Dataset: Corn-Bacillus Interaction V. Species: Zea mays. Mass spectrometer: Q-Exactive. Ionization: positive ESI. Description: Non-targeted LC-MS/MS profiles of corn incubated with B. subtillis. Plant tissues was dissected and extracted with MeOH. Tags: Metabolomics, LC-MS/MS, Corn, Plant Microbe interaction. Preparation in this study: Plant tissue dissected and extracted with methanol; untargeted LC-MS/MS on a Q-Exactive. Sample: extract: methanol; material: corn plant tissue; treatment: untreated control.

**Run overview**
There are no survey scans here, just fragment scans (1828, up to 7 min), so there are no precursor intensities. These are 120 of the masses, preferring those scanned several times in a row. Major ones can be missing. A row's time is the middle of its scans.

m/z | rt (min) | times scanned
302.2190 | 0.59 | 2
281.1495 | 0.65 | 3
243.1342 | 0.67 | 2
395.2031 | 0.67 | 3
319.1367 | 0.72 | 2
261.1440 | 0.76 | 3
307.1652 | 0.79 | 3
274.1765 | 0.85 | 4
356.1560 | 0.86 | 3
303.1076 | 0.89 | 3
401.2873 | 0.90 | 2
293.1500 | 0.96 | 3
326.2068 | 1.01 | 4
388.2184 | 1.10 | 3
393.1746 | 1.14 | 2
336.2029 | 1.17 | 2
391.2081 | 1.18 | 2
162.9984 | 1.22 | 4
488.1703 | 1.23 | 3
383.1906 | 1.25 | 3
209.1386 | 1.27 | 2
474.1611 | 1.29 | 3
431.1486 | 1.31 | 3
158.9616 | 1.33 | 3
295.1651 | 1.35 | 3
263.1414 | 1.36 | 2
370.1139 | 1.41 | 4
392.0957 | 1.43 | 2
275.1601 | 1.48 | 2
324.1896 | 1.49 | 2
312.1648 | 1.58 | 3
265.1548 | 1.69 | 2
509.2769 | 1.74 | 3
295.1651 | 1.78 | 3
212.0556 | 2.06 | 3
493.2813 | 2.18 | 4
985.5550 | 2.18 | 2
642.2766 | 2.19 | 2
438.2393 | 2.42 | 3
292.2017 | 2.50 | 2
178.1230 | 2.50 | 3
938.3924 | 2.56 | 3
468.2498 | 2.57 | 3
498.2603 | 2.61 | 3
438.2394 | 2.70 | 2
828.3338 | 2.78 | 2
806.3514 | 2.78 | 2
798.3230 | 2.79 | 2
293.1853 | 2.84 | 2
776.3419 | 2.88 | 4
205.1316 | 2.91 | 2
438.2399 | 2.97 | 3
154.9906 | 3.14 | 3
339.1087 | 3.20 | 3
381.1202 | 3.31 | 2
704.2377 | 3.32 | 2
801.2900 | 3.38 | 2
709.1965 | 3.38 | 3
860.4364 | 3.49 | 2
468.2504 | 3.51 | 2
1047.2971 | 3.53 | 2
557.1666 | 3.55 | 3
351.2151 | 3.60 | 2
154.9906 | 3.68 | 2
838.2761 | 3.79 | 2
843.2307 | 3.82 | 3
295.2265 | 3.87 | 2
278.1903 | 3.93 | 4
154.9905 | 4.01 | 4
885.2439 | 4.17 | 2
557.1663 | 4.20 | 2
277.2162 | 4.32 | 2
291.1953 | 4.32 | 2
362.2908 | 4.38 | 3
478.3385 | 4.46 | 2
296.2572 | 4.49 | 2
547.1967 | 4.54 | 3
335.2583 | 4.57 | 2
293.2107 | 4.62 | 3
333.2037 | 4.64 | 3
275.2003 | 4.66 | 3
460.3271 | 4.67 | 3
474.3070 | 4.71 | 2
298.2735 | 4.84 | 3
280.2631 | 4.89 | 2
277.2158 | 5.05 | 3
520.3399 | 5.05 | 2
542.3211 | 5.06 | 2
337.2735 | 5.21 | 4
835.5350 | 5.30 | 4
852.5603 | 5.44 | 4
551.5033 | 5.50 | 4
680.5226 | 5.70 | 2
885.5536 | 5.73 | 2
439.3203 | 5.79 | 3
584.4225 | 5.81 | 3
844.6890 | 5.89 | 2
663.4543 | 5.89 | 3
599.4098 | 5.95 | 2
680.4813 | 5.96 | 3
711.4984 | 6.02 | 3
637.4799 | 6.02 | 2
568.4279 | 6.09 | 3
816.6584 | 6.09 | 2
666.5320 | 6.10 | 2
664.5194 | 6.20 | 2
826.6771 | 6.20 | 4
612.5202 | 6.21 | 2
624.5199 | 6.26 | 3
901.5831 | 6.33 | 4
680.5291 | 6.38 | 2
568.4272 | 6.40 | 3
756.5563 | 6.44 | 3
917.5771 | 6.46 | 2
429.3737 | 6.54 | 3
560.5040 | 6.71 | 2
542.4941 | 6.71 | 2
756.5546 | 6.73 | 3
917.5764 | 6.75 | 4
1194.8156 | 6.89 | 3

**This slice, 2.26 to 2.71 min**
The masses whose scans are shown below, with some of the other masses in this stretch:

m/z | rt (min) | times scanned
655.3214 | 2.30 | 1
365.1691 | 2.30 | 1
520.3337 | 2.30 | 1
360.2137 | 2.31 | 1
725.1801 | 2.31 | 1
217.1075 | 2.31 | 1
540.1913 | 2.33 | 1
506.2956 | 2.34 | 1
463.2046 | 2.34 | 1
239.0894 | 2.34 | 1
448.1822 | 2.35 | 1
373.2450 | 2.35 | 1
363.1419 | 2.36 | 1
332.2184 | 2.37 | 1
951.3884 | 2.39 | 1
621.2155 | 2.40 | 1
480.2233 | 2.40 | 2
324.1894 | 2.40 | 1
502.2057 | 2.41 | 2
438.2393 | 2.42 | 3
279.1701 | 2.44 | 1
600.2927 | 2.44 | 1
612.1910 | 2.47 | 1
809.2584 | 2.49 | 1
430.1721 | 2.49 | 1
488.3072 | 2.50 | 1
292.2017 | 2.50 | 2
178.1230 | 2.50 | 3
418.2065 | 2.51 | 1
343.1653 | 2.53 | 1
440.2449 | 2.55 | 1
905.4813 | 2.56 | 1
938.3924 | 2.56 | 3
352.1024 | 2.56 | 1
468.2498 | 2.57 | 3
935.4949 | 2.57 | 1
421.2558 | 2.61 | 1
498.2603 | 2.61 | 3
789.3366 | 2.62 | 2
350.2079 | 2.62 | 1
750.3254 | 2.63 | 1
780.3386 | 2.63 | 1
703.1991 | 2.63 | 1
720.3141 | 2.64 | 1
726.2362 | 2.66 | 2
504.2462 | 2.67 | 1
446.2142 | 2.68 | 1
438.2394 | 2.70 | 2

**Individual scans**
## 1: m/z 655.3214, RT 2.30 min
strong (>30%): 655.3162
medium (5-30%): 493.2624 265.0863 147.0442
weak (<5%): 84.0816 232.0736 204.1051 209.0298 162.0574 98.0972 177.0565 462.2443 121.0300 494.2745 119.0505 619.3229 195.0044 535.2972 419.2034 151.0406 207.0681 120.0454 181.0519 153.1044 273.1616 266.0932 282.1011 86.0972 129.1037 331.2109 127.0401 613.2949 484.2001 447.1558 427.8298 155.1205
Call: Fragments with one fitting formula: 98.0972 C6H12N+, 86.0972 C5H12N+, 84.0816 C5H10N+.

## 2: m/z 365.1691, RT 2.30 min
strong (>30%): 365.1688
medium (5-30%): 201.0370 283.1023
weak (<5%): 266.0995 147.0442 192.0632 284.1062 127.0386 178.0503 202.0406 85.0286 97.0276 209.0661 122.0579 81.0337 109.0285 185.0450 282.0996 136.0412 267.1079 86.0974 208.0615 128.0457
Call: Fragments with one fitting formula: 109.0285 C6H5O2+, 85.0286 C4H5O2+, 81.0337 C5H5O+.

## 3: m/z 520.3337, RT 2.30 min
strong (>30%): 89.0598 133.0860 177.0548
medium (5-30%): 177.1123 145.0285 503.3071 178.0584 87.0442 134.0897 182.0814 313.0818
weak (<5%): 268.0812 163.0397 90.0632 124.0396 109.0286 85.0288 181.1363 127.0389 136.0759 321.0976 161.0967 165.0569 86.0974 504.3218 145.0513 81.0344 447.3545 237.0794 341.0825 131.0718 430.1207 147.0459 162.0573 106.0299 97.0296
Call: Likely undecaethylene glycol, OCCOCCOCCOCCOCCOCCOCCOCCOCCOCCOCCO (C22H46O12, [M+NH4]+). Class: Organooxygen compounds.
Ranked candidates for C22H46O12 [M+NH4]+: undecaethylene glycol, OCCOCCOCCOCCOCCOCCOCCOCCOCCOCCOCCO (88%); not listed (12%)
Peak formulas, by exact mass: 85.0288 = C4H5O2+; 87.0442 = C4H7O2+; 89.0598 = C4H9O2+ (*CCOCCO); 109.0286 = C6H5O2+; 133.0860 = C6H13O3+ (*CCOCCOCCO); 145.0285 = C9H5O2+; 163.0397 = C9H7O3+; 177.0548 = C10H9O3+; 177.1123 = C8H17O4+ (*CCOCCOCCOCCO); 182.0814 = C9H12NO3+; 503.3071 = C22H47O12+ (loss of NH3)

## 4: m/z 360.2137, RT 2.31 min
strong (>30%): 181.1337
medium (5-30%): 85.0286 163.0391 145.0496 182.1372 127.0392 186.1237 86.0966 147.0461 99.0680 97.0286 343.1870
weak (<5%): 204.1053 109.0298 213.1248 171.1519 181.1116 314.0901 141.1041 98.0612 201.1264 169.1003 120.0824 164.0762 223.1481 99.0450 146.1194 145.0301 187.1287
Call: Best ion formula, uncertain: C16H30N3O6+.
Peak formulas, by exact mass: 85.0286 = C4H5O2+; 86.0966 = C5H12N+; 97.0286 = C5H5O2+; 127.0392 = C6H7O3+; 145.0496 = C6H9O4+; 163.0391 = C9H7O3+; 181.1337 = C10H17N2O+ (loss of C6H13NO5); 186.1237 = C8H16N3O2+ (loss of C8H14O4); 343.1870 = C16H27N2O6+ (loss of NH3)

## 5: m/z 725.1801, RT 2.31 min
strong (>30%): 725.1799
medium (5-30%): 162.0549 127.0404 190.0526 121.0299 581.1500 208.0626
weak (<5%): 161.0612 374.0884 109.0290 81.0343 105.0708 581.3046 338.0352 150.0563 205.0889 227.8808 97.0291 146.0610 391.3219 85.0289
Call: Fragments with one fitting formula: 109.0290 C6H5O2+, 105.0708 C8H9+, 97.0291 C5H5O2+, 85.0289 C4H5O2+, 81.0343 C5H5O+.

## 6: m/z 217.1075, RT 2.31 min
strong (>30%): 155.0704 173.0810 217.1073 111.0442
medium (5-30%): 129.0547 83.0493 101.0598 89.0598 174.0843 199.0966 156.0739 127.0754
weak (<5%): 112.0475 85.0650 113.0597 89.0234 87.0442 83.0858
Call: Tentatively Lactone G (AA-DEG), O=C1CCCCC(=O)OCCOCCO1 (C10H16O5, [M+H]+).
Ranked candidates for C10H16O5 [M+H]+: Lactone G (AA-DEG), O=C1CCCCC(=O)OCCOCCO1 (63%); not listed (37%)
Peak formulas, by exact mass: 83.0493 = C5H7O+ (loss of C5H10O4); 89.0598 = C4H9O2+ (loss of C6H8O3); 101.0598 = C5H9O2+ (loss of C5H8O3); 111.0442 = C6H7O2+ (loss of C4H10O3); 127.0754 = C7H11O2+ (loss of C3H6O3); 129.0547 = C6H9O3+ (loss of C4H8O2); 155.0704 = C8H11O3+ (loss of C2H6O2); 173.0810 = C8H13O4+ (loss of C2H4O); 199.0966 = C10H15O4+ (loss of H2O); 217.1073 = precursor

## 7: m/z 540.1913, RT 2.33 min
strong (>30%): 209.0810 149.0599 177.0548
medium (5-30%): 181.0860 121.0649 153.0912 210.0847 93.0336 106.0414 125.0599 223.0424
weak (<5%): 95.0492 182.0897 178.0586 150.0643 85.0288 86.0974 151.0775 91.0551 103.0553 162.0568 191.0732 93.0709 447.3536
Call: Fragments with one fitting formula: 125.0599 C7H9O2+, 121.0649 C8H9O+.

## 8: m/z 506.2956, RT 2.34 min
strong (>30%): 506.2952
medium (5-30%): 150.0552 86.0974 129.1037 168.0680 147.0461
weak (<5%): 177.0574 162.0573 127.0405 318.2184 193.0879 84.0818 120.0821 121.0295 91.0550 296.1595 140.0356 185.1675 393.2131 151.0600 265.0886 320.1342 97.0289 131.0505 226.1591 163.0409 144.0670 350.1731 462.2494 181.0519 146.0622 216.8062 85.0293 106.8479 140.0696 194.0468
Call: Fragments with one fitting formula: 97.0289 C5H5O2+, 91.0550 C7H7+, 86.0974 C5H12N+, 85.0293 C4H5O2+.

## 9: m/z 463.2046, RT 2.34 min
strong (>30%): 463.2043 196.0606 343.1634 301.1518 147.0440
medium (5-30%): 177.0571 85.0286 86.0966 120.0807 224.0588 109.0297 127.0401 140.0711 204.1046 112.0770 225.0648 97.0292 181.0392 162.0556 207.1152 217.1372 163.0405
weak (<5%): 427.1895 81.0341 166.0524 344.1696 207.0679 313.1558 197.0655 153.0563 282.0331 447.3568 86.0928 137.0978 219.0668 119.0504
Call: Likely formula C21H32N2O8 ([M+Na]+, ion C21H32N2NaO8+). This ion alone may not settle the call.
Peak formulas, by exact mass: 81.0341 = C5H5O+; 85.0286 = C4H5O2+; 86.0966 = C5H12N+; 97.0292 = C5H5O2+; 120.0807 = C8H10N+; 127.0401 = C7H6NNa+•; 140.0711 = C7H10NO2+; 147.0440 = C9H7O2+; 162.0556 = C9H8NO2+; 177.0571 = C13H7N+•; 196.0606 = C9H10NO4+; 301.1518 = C15H22N2NaO3+ (loss of C6H10O5); 313.1558 = C18H21N2O3+; 343.1634 = C17H24N2NaO4+ (loss of C4H8O4); 463.2043 = precursor

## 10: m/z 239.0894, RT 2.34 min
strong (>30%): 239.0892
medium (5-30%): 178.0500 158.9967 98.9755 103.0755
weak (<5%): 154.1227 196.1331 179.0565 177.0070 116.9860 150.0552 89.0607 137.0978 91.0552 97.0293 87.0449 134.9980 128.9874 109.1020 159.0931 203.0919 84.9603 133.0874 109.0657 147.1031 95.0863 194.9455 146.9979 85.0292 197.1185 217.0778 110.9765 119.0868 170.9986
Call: Elutes with scan 6, and the two masses fit one molecule, C10H16O5, as [M+H]+ there and [M+Na]+ here. So this ion is probably C10H16NaO5+.

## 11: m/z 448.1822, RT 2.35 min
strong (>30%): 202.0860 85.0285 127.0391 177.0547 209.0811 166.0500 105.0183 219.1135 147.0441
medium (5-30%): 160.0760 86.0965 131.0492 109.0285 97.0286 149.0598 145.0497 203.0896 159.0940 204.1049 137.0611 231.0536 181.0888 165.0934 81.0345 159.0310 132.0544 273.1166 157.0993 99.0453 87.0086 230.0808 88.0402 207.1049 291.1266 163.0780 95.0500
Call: Composition C19H30NO11+; not identified further.
Peak formulas, by exact mass: 81.0345 = C5H5O+; 85.0285 = C4H5O2+; 87.0086 = C3H3O3+; 95.0500 = C6H7O+; 97.0286 = C5H5O2+; 105.0183 = C3H5O4+; 109.0285 = C6H5O2+; 127.0391 = C6H7O3+; 131.0492 = C9H7O+; 145.0497 = C6H9O4+; 147.0441 = C9H7O2+; 149.0598 = C9H9O2+; 159.0310 = C9H5NO2+•; 160.0760 = C10H10NO+; 166.0500 = C8H8NO3+; 177.0547 = C10H9O3+; 181.0888 = C13H11N+•; 202.0860 = C12H12NO2+; 207.1049 = C15H13N+•; 209.0811 = C11H13O4+; 230.0808 = C13H12NO3+; 231.0536 = C12H9NO4+•

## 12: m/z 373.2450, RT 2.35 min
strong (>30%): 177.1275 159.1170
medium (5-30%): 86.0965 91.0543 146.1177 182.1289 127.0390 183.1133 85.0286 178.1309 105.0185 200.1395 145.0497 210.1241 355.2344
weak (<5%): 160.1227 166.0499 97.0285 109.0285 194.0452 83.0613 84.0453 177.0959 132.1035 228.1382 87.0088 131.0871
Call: Best ion formula, uncertain: C17H33N4O5+.
Peak formulas, by exact mass: 85.0286 = C4H5O2+; 86.0965 = C5H12N+; 91.0543 = C7H7+; 105.0185 = C3H5O4+; 127.0390 = C6H7O3+; 145.0497 = C6H9O4+; 146.1177 = C7H16NO2+; 159.1170 = C12H15+; 177.1275 = C12H17O+ (loss of C5H16N4O4); 182.1289 = C9H16N3O+ (loss of C8H17NO4); 183.1133 = C9H15N2O2+ (loss of C8H18N2O3); 200.1395 = C9H18N3O2+ (loss of C8H15NO3); 210.1241 = C10H16N3O2+ (loss of C7H17NO3); 355.2344 = C17H31N4O4+ (loss of H2O)

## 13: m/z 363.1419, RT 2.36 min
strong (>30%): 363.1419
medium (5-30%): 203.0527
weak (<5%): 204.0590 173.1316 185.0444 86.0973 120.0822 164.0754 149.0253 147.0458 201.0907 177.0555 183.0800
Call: Likely formula C17H24O7 ([M+Na]+, ion C17H24NaO7+).
Peak formulas, by exact mass: 185.0444 = C8H9O5+ (loss of C9H15NaO2); 203.0527 = C6H12NaO6+ (loss of C11H12O); 363.1419 = precursor

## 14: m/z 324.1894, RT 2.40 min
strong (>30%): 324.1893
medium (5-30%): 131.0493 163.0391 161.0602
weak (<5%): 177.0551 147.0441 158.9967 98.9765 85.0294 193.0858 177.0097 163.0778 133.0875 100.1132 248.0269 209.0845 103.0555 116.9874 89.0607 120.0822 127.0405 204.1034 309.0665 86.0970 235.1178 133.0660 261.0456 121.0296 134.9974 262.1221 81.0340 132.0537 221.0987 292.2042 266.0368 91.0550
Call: Likely formula C14H27N3O4 ([M+Na]+, ion C14H27N3NaO4+). This ion alone may not settle the call.
Peak formulas, by exact mass: 81.0340 = C5H5O+; 85.0294 = C4H5O2+; 86.0970 = C5H12N+; 91.0550 = C7H7+; 100.1132 = C6H14N+; 131.0493 = C9H7O+; 147.0441 = C9H7O2+; 161.0602 = C10H9O2+; 163.0391 = C9H7O3+; 177.0551 = C10H9O3+; 193.0858 = C11H13O3+; 324.1893 = precursor

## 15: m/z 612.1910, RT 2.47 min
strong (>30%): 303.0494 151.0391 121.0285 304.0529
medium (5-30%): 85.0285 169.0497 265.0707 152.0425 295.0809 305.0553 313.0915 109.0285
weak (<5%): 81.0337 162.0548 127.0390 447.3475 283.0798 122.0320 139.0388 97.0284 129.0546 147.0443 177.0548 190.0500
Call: Composition C27H34NO15+; not identified further. Class: Tannins.
Peak formulas, by exact mass: 81.0337 = C5H5O+; 85.0285 = C4H5O2+; 109.0285 = C6H5O2+; 121.0285 = C7H5O2+; 127.0390 = C6H7O3+; 151.0391 = C8H7O3+; 162.0548 = C9H8NO2+; 169.0497 = C8H9O4+; 265.0707 = C13H13O6+; 295.0809 = C14H15O7+; 303.0494 = C15H11O7+; 313.0915 = C14H17O8+

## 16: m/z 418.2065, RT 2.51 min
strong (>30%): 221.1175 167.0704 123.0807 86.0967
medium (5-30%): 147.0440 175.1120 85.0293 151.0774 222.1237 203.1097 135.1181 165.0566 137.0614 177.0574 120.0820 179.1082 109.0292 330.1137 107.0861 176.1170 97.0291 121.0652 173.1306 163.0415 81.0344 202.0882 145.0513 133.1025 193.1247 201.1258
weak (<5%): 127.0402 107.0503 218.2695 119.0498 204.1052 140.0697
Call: Composition C19H32NO9+; not identified further.
Peak formulas, by exact mass: 81.0344 = C5H5O+; 85.0293 = C4H5O2+; 97.0291 = C5H5O2+; 107.0861 = C8H11+; 109.0292 = C6H5O2+; 119.0498 = C8H7O+; 121.0652 = C8H9O+; 123.0807 = C8H11O+; 147.0440 = C9H7O2+; 165.0566 = C12H7N+•; 167.0704 = C9H11O3+; 175.1120 = C12H15O+; 177.0574 = C13H7N+•; 221.1175 = C13H17O3+ (loss of C6H15NO6)

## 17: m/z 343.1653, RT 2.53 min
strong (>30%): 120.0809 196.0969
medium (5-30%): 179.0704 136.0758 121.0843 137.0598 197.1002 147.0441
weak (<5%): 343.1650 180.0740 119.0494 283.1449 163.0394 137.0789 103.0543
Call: Likely formula C19H22N2O4 ([M+H]+, ion C19H23N2O4+). Class: Carboxylic acids and derivatives.
Ranked candidates for C19H22N2O4 [M+H]+: COC(=O)C(Cc1ccc(O)cc1)NC(=O)C(N)Cc1ccccc1 (in silico) (19%); not listed (81%)
Peak formulas, by exact mass: 120.0809 = C8H10N+; 136.0758 = C8H10NO+; 137.0598 = C8H9O2+; 147.0441 = C9H7O2+ (loss of C10H16N2O2); 179.0704 = C10H11O3+ (loss of C9H12N2O); 196.0969 = C10H14NO3+ (loss of C9H9NO); 343.1650 = precursor

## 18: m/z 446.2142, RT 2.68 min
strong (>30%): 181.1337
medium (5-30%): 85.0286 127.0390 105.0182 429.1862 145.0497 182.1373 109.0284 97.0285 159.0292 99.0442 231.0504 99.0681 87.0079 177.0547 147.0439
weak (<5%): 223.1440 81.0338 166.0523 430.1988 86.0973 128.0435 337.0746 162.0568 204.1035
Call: The ion is best explained as C19H32N3O9+.
Peak formulas, by exact mass: 81.0338 = C5H5O+; 85.0286 = C4H5O2+; 86.0973 = C5H12N+; 87.0079 = C3H3O3+; 97.0285 = C5H5O2+; 99.0442 = C5H7O2+; 105.0182 = C3H5O4+; 109.0284 = C6H5O2+; 127.0390 = C6H7O3+; 145.0497 = C6H9O4+; 147.0439 = C9H7O2+; 159.0292 = C6H7O5+; 177.0547 = C10H9O3+; 181.1337 = C10H17N2O+; 223.1440 = C12H19N2O2+; 231.0504 = C9H11O7+; 429.1862 = C19H29N2O9+ (loss of NH3)

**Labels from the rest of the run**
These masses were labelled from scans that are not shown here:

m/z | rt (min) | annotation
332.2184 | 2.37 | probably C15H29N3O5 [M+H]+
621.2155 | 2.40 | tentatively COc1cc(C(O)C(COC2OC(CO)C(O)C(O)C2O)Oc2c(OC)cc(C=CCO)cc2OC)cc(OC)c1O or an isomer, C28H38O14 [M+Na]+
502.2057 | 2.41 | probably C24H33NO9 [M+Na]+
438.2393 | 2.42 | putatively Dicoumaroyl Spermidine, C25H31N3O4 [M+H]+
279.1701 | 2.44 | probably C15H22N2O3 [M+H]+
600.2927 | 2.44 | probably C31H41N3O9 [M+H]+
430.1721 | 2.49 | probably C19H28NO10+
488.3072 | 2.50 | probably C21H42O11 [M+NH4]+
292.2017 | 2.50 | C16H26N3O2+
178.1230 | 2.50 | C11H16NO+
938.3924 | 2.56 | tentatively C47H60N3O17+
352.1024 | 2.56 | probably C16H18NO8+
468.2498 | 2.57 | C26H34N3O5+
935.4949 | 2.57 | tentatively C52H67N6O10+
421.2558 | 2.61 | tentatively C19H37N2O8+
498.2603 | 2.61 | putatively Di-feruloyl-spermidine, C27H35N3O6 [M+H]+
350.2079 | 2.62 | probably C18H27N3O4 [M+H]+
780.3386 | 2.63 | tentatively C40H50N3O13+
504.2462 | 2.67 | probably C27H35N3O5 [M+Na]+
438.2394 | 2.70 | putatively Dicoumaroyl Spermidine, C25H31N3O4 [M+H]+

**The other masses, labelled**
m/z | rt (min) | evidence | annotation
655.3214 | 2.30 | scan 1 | no label
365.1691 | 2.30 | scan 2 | no label
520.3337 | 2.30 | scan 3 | likely undecaethylene glycol, C22H46O12 [M+NH4]+, usually a lab contaminant
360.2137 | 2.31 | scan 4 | tentatively C16H30N3O6+
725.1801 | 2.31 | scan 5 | no label
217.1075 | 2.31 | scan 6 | tentatively Lactone G (AA-DEG), C10H16O5 [M+H]+, usually a lab contaminant
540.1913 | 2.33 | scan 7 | no label
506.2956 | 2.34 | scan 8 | no label
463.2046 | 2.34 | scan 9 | probably C21H32N2O8 [M+Na]+
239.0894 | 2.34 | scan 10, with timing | probably [M+Na]+ of the molecule that gives 217.1075 (tentatively Lactone G (AA-DEG)), usually a lab contaminant
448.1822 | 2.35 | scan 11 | C19H30NO11+
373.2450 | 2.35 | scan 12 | tentatively C17H33N4O5+
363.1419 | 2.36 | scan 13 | probably C17H24O7 [M+Na]+
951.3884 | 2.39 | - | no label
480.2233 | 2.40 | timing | probably [M+H]+ of the molecule that gives 502.2057 (C24H33NO9)
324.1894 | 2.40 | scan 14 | probably C14H27N3O4 [M+Na]+
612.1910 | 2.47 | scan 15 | C27H34NO15+
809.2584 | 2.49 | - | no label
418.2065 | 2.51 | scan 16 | C19H32NO9+
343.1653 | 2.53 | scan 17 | probably C19H22N2O4 [M+H]+
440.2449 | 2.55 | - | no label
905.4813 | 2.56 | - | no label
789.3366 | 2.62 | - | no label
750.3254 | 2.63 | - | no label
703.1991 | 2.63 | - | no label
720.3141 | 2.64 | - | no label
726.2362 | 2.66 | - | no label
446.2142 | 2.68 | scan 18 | C19H32N3O9+

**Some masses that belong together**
- At 2.31 min, 2 masses probably come from one molecule, tentatively Lactone G (AA-DEG) (C10H16O5), usually a lab contaminant: 217.1075 [M+H]+ and 239.0894 [M+Na]+.
- At 2.41 min, 2 masses probably come from one molecule, C24H33NO9: 502.2057 [M+Na]+ and 480.2233 [M+H]+.